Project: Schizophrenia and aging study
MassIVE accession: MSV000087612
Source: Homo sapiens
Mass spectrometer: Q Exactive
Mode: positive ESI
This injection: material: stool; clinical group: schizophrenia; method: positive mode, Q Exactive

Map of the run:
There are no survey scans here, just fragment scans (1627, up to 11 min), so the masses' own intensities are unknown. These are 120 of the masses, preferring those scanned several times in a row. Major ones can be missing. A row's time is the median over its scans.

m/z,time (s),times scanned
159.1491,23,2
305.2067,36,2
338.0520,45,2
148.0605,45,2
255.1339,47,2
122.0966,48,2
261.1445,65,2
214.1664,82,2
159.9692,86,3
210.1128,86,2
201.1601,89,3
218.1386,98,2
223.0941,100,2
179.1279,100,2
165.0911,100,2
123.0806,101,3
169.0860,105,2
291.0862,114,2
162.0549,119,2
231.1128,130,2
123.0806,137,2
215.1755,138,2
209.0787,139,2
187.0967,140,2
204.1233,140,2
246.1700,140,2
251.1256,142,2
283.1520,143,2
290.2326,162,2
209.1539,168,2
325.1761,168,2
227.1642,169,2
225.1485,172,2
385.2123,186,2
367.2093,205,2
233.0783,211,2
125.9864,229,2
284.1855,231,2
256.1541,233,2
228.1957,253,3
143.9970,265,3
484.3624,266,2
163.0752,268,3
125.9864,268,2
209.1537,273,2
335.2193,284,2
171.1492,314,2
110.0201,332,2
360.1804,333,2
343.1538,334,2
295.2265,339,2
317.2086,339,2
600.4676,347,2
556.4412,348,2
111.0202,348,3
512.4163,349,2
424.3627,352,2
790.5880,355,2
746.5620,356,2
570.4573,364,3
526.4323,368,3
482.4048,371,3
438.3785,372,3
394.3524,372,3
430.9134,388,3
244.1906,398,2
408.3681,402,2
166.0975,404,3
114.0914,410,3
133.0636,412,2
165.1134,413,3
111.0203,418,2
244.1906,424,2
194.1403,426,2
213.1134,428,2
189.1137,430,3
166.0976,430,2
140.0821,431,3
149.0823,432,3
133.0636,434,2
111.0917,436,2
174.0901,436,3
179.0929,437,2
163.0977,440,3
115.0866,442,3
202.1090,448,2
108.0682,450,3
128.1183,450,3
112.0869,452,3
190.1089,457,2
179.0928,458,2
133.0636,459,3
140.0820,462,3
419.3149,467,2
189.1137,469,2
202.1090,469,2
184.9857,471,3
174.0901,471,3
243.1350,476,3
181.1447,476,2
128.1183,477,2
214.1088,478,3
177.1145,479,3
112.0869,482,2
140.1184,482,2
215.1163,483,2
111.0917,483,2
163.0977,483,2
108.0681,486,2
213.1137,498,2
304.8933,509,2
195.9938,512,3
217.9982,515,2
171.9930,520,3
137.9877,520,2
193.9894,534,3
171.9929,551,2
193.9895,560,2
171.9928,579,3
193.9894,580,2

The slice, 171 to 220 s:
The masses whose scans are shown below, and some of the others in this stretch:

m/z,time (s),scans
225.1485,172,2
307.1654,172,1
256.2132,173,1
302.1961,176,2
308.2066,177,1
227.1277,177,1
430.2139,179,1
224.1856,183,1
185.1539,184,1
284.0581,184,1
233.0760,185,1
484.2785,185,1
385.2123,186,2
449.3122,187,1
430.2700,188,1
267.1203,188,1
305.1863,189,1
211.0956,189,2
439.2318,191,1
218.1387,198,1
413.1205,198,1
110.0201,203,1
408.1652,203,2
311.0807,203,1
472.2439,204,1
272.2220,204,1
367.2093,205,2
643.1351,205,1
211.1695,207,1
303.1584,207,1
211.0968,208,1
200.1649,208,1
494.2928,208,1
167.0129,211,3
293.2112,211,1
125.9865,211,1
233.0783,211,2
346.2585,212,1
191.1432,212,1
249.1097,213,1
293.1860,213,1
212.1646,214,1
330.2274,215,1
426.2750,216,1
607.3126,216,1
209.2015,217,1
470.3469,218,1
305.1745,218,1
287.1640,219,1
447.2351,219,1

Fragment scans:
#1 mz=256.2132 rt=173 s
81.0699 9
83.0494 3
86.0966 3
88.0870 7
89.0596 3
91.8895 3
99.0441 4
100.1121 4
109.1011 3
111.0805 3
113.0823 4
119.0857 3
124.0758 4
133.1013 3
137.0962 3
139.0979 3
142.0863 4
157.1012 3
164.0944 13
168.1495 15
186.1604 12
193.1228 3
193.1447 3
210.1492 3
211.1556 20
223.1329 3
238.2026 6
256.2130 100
Neutral losses: H2O to 238.2026, C2H7N to 211.1556. Tentative formulas, best first: C12H26N5O+ 0.83. If right, neutral C12H25N5O, [M+H]+. Assuming C12H26N5O+: assigned ions: 238.2026 C12H24N5+, 211.1556 C10H19N4O+, 193.1447 C10H17N4+, 186.1604 C9H20N3O+, 168.1495 C9H18N3+, 139.0979 C6H11N4+, 137.0962 C9H13O+, 124.0758 C7H10NO+, 119.0857 C9H11+, 113.0823 C4H9N4+, 111.0805 C7H11O+, 109.1011 C8H13+, 100.1121 C6H14N+, 88.0870 C3H10N3+, 86.0966 C5H12N+, 83.0494 C5H7O+, 81.0699 C6H9+. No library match.

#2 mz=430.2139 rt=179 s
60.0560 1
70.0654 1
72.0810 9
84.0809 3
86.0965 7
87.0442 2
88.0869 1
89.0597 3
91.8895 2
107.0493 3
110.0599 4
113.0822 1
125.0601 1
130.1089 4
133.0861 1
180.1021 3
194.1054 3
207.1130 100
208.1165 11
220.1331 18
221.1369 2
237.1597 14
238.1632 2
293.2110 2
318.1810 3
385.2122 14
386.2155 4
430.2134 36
Low-mass fragments fit 86.0965 C5H12N+, 72.0810 C4H10N+. No confident formula. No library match.

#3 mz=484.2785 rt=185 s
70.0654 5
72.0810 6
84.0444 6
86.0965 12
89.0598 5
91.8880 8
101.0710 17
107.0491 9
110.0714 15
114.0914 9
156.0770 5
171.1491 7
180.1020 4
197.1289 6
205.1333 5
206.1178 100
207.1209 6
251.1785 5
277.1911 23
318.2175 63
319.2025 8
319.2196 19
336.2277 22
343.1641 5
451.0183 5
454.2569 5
Tentatively CC(=O)NCCCCN(CCCNC(=O)CCc1ccc(O)cc1)C(=O)CCc1ccc(O)cc1 (C27H37N3O5, [M+H]+).
Chance of each structure for C27H37N3O5 [M+H]+:
- CC(=O)NCCCCN(CCCNC(=O)CCc1ccc(O)cc1)C(=O)CCc1ccc(O)cc1 63%
- something else 37%
Assigned peaks:
- 336.2277 = C18H30N3O3+
- 319.2025 = C18H27N2O3+
- 318.2175 = C18H28N3O2+
- 277.1911 = C16H25N2O2+
- 206.1178 = C12H16NO2+
- 205.1333 = C12H17N2O+
- 197.1289 = C10H17N2O2+
- 171.1491 = C9H19N2O+
- 156.0770 = C6H10N3O2+
- 114.0914 = C6H12NO+
- 110.0714 = C5H8N3+
- 107.0491 = C7H7O+
- 101.0710 = C4H9N2O+
- 86.0965 = C5H12N+
- 84.0444 = C4H6NO+
- 72.0810 = C4H10N+
- 70.0654 = C4H8N+

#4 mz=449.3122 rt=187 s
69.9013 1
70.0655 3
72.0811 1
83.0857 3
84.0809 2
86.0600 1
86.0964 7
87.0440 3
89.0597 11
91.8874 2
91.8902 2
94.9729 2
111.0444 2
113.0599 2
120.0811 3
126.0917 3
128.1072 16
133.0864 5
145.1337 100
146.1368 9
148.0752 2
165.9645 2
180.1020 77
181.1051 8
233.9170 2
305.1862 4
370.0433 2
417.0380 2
Tentative formulas, best first: C24H41N4O4+ 0.51. If right, neutral C24H40N4O4, [M+H]+. Assuming C24H41N4O4+: assigned ions: 305.1862 C17H25N2O3+, 180.1020 C10H14NO2+, 145.1337 C7H17N2O+, 128.1072 C7H14NO+, 86.0964 C5H12N+. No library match.

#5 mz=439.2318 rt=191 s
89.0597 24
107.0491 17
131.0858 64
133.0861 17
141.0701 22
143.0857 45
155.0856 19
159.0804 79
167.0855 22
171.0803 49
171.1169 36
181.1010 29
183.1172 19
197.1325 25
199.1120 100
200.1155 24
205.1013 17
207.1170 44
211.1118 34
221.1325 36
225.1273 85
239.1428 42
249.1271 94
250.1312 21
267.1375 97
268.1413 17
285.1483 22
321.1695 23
Low-mass fragments fit 171.1169 C13H15+, 155.0856 C12H11+, 143.0857 C11H11+, 141.0701 C11H9+, 133.0861 C6H13O3+, 131.0858 C10H11+, 107.0491 C7H7O+, 89.0597 C4H9O2+. Possible markers: 133.0861 (polyethylene glycol unit), 89.0597 (polyethylene glycol unit). No confident formula. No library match.

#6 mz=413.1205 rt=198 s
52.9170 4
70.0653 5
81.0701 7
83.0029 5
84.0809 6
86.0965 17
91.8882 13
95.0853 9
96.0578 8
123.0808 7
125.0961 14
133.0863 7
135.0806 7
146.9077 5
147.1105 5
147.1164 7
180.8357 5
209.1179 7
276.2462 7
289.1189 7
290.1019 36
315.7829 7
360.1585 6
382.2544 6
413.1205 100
Low-mass fragments fit 147.1164 C11H15+, 135.0806 C9H11O+, 133.0863 C6H13O3+, 125.0961 C8H13O+, 123.0808 C8H11O+, 95.0853 C7H11+, 86.0965 C5H12N+, 84.0809 C5H10N+, 81.0701 C6H9+, 70.0653 C4H8N+. Possible markers: 133.0863 (polyethylene glycol unit), 86.0965 (leucine or isoleucine immonium), 84.0809 (lysine or pipecolate immonium). No confident formula. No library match.

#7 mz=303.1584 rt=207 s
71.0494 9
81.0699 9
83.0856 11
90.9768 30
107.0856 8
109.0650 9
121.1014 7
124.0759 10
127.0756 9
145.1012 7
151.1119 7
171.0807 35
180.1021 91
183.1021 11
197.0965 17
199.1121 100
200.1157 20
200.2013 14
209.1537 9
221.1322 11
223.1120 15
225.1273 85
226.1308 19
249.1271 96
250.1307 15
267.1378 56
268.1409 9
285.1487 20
Neutral losses: H2O to 285.1487, 2 H2O to 267.1378, 3 H2O to 249.1271. Low-mass fragments fit 151.1119 C10H15O+, 145.1012 C11H13+, 127.0756 C7H11O2+, 124.0759 C7H10NO+, 121.1014 C9H13+, 109.0650 C7H9O+, 107.0856 C8H11+, 83.0856 C6H11+, 81.0699 C6H9+, 71.0494 C4H7O+. No confident formula. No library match.

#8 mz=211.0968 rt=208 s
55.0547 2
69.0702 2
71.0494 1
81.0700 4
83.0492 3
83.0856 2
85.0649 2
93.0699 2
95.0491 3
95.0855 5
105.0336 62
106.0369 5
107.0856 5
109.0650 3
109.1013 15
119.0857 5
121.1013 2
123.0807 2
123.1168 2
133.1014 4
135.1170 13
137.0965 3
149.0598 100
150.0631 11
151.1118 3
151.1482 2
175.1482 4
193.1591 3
Tentatively 2-(2-Hydroxyethoxy)ethyl benzoate, O=C(OCCOCCO)c1ccccc1 (C11H14O4, [M+H]+). Class: Benzene and substituted derivatives.
Chance of each structure for C11H14O4 [M+H]+:
- 2-(2-Hydroxyethoxy)ethyl benzoate, O=C(OCCOCCO)c1ccccc1 57%
- something else 43%
Assigned peaks:
- 149.0598 = C9H9O2+ (C2H6O2 lost)
- 119.0857 = C9H11+ (C2H4O4 lost)
- 109.1013 = C8H13+
- 107.0856 = C8H11+
- 105.0336 = C7H5O+
- 95.0855 = C7H11+

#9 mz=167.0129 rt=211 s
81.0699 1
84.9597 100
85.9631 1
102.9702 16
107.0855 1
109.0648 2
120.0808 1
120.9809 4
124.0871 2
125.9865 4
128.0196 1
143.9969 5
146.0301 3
Reads as inorganic or metal-containing ion.

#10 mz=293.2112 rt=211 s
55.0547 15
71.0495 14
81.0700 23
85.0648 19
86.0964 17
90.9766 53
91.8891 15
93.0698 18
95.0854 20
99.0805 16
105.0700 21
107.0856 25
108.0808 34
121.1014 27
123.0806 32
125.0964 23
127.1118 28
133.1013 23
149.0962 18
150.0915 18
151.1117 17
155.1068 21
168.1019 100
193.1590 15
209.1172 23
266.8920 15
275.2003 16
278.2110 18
Neutral losses: H2O to 275.2003. Low-mass fragments fit 155.1068 C9H15O2+, 151.1117 C10H15O+, 149.0962 C10H13O+, 133.1013 C10H13+, 127.1118 C8H15O+, 125.0964 C8H13O+, 123.0806 C8H11O+, 121.1014 C9H13+, 107.0856 C8H11+, 105.0700 C8H9+, 99.0805 C6H11O+, 95.0854 C7H11+, 93.0698 C7H9+, 86.0964 C5H12N+, 85.0648 C5H9O+, 81.0700 C6H9+, 71.0495 C4H7O+, 55.0547 C4H7+. Possible markers: 86.0964 (leucine or isoleucine immonium). No confident formula. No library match.

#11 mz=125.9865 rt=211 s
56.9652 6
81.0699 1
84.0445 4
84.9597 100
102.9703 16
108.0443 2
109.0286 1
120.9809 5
Reads as calcium adduct ion (CaC3H4NO2+).

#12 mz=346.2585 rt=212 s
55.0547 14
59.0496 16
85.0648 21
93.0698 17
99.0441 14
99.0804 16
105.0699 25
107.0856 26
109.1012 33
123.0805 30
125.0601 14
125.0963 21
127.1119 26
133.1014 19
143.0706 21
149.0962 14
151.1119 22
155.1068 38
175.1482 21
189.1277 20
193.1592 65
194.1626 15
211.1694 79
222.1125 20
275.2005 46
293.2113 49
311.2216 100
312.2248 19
Likely formula C18H32O5 ([M+NH4]+, ion C18H36NO5+).
Assigned peaks:
- 311.2216 = C18H31O4+ (H2O + NH3 lost)
- 293.2113 = C18H29O3+ (2 H2O + NH3 lost)
- 275.2005 = C18H27O2+
- 211.1694 = C13H23O2+
- 189.1277 = C13H17O+
- 175.1482 = C13H19+
- 155.1068 = C9H15O2+
- 151.1119 = C10H15O+
- 149.0962 = C10H13O+
- 143.0706 = C7H11O3+
- 133.1014 = C10H13+
- 127.1119 = C8H15O+
- 125.0963 = C8H13O+
- 125.0601 = C7H9O2+
- 123.0805 = C8H11O+
- 109.1012 = C8H13+
- 107.0856 = C8H11+
- 105.0699 = C8H9+
- 99.0804 = C6H11O+
- 99.0441 = C5H7O2+
- 93.0698 = C7H9+
- 85.0648 = C5H9O+
- 59.0496 = C3H7O+
- 55.0547 = C4H7+

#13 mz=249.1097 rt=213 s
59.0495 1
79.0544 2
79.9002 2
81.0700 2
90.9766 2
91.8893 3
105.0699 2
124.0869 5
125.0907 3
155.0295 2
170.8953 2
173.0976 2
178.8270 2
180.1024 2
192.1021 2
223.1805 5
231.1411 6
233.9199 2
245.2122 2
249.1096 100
Ion formula C12H18NaO4+; adduct and structure open. This scan alone may not settle the call.

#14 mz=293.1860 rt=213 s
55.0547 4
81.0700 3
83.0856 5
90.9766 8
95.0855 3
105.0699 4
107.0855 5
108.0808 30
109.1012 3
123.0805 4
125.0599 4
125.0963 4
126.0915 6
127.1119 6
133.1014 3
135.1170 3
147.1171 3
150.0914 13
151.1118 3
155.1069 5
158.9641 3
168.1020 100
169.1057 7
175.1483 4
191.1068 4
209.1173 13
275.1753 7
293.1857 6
Ion formula C16H25N2O3+; adduct and structure open. This scan alone may not settle the call.
Assigned peaks:
- 293.1857 = precursor
- 275.1753 = C16H23N2O2+ (H2O lost)
- 209.1173 = C12H17O3+ (C4H8N2 lost)
- 168.1020 = C9H14NO2+
- 155.1069 = C9H15O2+
- 150.0914 = C9H12NO+
- 127.1119 = C8H15O+
- 126.0915 = C7H12NO+
- 125.0963 = C8H13O+
- 125.0599 = C7H9O2+
- 108.0808 = C7H10N+
- 107.0855 = C8H11+
- 83.0856 = C6H11+

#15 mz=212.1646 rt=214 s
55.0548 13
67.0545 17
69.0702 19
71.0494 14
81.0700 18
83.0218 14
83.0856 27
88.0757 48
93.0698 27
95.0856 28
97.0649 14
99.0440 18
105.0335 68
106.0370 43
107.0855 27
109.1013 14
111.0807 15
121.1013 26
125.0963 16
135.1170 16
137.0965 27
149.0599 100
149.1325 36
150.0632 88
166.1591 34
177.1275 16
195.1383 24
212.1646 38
Ion formula C12H22NO2+; adduct and structure open.
Assigned peaks:
- 212.1646 = precursor
- 195.1383 = C12H19O2+ (NH3 lost)
- 177.1275 = C12H17O+ (H2O + NH3 lost)
- 166.1591 = C11H20N+ (CH2O2 lost)
- 149.1325 = C11H17+ (CH5NO2 lost)
- 137.0965 = C9H13O+ (C3H9NO lost)
- 135.1170 = C10H15+ (C2H7NO2 lost)
- 125.0963 = C8H13O+ (C4H9NO lost)
- 121.1013 = C9H13+ (C3H9NO2 lost)
- 111.0807 = C7H11O+
- 109.1013 = C8H13+
- 107.0855 = C8H11+
- 105.0335 = C7H5O+
- 99.0440 = C5H7O2+
- 97.0649 = C6H9O+
- 95.0856 = C7H11+
- 93.0698 = C7H9+
- 88.0757 = C4H10NO+
- 83.0856 = C6H11+
- 81.0700 = C6H9+
- 71.0494 = C4H7O+
- 69.0702 = C5H9+
- 67.0545 = C5H7+
- 55.0548 = C4H7+

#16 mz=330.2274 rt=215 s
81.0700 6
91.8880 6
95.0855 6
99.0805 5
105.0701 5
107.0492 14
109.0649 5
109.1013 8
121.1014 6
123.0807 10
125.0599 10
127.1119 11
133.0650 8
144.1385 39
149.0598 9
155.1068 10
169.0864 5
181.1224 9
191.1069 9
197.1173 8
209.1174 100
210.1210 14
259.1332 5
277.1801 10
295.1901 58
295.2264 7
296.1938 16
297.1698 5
Ion formula C17H32NO5+; adduct and structure open.
Assigned peaks:
- 295.1901 = C17H27O4+ (H2O + NH3 lost)
- 277.1801 = C17H25O3+ (2 H2O + NH3 lost)
- 197.1173 = C11H17O3+
- 181.1224 = C11H17O2+
- 169.0864 = C9H13O3+
- 155.1068 = C9H15O2+
- 149.0598 = C9H9O2+
- 133.0650 = C9H9O+
- 127.1119 = C8H15O+
- 125.0599 = C7H9O2+
- 123.0807 = C8H11O+
- 121.1014 = C9H13+
- 109.1013 = C8H13+
- 109.0649 = C7H9O+
- 107.0492 = C7H7O+
- 105.0701 = C8H9+
- 99.0805 = C6H11O+
- 95.0855 = C7H11+
- 81.0700 = C6H9+

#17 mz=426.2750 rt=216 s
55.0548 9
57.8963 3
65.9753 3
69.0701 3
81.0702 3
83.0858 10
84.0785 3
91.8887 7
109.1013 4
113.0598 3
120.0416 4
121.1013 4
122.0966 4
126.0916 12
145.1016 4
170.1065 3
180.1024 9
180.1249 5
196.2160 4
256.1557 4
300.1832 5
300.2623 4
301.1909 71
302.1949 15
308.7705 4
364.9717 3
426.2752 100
Ion formula probably C25H36N3O3+.
Assigned peaks:
- 426.2752 = precursor
- 301.1909 = C18H25N2O2+
- 180.1024 = C10H14NO2+
- 145.1016 = C11H13+
- 126.0916 = C7H12NO+
- 122.0966 = C8H12N+
- 121.1013 = C9H13+
- 113.0598 = C6H9O2+
- 109.1013 = C8H13+
- 83.0858 = C6H11+
- 81.0702 = C6H9+
- 69.0701 = C5H9+
- 55.0548 = C4H7+

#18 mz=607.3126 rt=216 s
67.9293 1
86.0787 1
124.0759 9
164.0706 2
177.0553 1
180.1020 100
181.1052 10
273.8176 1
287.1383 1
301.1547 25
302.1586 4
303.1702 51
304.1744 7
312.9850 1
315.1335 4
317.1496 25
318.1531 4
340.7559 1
Ion formula probably C33H43N4O7+. Class: Tetrapyrroles and derivatives.
Assigned peaks:
- 317.1496 = C17H21N2O4+
- 303.1702 = C17H23N2O3+
- 301.1547 = C17H21N2O3+
- 180.1020 = C10H14NO2+
- 124.0759 = C7H10NO+

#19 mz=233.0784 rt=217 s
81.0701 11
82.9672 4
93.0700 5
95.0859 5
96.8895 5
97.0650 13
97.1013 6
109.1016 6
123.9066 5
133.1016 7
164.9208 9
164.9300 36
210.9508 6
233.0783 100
Comes out with scan 8, and together they fit one molecule, C11H14O4, as [M+H]+ there and [M+Na]+ here. Without that clue: Reads as inorganic or metal-containing ion. This scan alone may not settle the call.

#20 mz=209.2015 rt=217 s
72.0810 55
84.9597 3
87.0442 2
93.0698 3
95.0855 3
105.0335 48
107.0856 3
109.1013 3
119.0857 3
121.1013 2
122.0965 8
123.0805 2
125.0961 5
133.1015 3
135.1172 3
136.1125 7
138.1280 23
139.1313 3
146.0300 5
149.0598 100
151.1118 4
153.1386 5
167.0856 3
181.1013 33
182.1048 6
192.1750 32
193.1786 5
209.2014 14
Ion formula probably C13H25N2+. Much of the strong signal is not assigned to this ion.

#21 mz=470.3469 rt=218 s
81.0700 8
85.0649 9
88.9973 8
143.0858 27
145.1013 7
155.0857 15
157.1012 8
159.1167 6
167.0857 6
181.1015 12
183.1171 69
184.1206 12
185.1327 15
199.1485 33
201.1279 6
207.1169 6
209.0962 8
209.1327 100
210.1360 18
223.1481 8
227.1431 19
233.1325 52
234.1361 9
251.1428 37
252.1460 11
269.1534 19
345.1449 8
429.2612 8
Ion formula probably C26H48NO6+.
Chance of each structure for C26H44O6 [M+NH4]+:
- CCCC(CCC)COC1CC(O)C=C2C=CC(C)C(CCC(O)CC(O)CC(=O)O)C21 39%
- CCCC(C)(CC)COC1CC(O)C=C2C=CC(C)C(CCC(O)CC(O)CC(=O)O)C21 3%
- something else 58%
Assigned peaks:
- 251.1428 = C18H19O+
- 233.1325 = C18H17+
- 227.1431 = C16H19O+
- 223.1481 = C17H19+
- 209.1327 = C16H17+
- 209.0962 = C15H13O+
- 207.1169 = C16H15+
- 201.1279 = C14H17O+
- 199.1485 = C15H19+
- 185.1327 = C14H17+
- 183.1171 = C14H15+
- 181.1015 = C14H13+
- 167.0857 = C13H11+
- 159.1167 = C12H15+
- 157.1012 = C12H13+
- 155.0857 = C12H11+
- 145.1013 = C11H13+
- 143.0858 = C11H11+
- 85.0649 = C5H9O+
- 81.0700 = C6H9+

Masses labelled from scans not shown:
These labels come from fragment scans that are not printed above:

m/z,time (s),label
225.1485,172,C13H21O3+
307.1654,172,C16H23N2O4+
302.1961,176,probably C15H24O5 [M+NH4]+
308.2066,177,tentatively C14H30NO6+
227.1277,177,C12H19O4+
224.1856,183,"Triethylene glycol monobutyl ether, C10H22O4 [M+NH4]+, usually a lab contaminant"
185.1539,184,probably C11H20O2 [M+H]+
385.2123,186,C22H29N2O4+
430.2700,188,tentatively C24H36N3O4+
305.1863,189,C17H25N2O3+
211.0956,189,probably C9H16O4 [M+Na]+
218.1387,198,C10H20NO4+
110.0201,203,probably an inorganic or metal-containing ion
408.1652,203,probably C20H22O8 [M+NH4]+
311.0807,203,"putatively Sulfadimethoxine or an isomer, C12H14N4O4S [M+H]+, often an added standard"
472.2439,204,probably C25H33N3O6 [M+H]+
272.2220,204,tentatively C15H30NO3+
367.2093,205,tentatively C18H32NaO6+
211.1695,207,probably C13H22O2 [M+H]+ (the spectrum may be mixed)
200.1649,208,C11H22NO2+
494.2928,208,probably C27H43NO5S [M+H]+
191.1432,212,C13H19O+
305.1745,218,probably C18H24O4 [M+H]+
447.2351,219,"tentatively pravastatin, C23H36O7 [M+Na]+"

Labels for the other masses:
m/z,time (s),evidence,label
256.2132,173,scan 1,unlabelled
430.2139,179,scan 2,unlabelled
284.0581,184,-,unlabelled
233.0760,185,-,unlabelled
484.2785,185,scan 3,"tentatively CC(=O)NCCCCN(CCCNC(=O)CCc1ccc(O)cc1)C(=O)CCc1ccc(O)cc1, C27H37N3O5 [M+H]+"
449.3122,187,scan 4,unlabelled
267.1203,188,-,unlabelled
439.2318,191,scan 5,unlabelled
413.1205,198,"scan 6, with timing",probably [M+Na]+ of the molecule that gives 408.1652 (C20H22O8)
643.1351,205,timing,"probably [2M+Na]+ of the molecule that gives 311.0807 (putatively Sulfadimethoxine or an isomer), often an added standard"
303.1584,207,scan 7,unlabelled
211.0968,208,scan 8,"tentatively 2-(2-Hydroxyethoxy)ethyl benzoate, C11H14O4 [M+H]+, usually a lab contaminant"
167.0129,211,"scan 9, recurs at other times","probably an inorganic or metal-containing ion (perhaps background, or a peak's tail)"
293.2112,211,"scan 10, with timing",probably [M+H-2H2O]+ of the molecule that gives 346.2585 (C18H32O5)
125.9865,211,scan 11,probably a calcium adduct ion
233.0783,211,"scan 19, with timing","probably [M+Na]+ of the molecule that gives 211.0968 (tentatively 2-(2-Hydroxyethoxy)ethyl benzoate), usually a lab contaminant"
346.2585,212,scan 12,probably C18H32O5 [M+NH4]+
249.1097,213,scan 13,probably C12H18NaO4+
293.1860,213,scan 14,probably C16H25N2O3+
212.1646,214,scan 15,C12H22NO2+
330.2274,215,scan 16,C17H32NO5+
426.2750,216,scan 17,tentatively C25H36N3O3+
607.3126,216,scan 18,tentatively C33H43N4O7+
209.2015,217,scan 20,tentatively C13H25N2+ (the spectrum may be mixed)
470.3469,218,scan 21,tentatively C26H48NO6+
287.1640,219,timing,probably [M+H-H2O]+ of the molecule that gives 305.1745 (C18H24O4)

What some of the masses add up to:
- At 203 s, 2 masses probably come from one molecule, C20H22O8: 408.1652 [M+NH4]+ and 413.1205 [M+Na]+.
- At 203 s, 2 masses probably come from one molecule, putatively Sulfadimethoxine or an isomer (C12H14N4O4S), often an added standard: 311.0807 [M+H]+ and 643.1351 [2M+Na]+.
- At 208 s, 2 masses probably come from one molecule, tentatively 2-(2-Hydroxyethoxy)ethyl benzoate (C11H14O4), usually a lab contaminant: 211.0968 [M+H]+ and 233.0783 [M+Na]+.
- At 212 s, 2 masses probably come from one molecule, C18H32O5: 346.2585 [M+NH4]+ and 293.2112 [M+H-2H2O]+.
- At 218 s, 2 masses probably come from one molecule, C18H24O4: 305.1745 [M+H]+ and 287.1640 [M+H-H2O]+.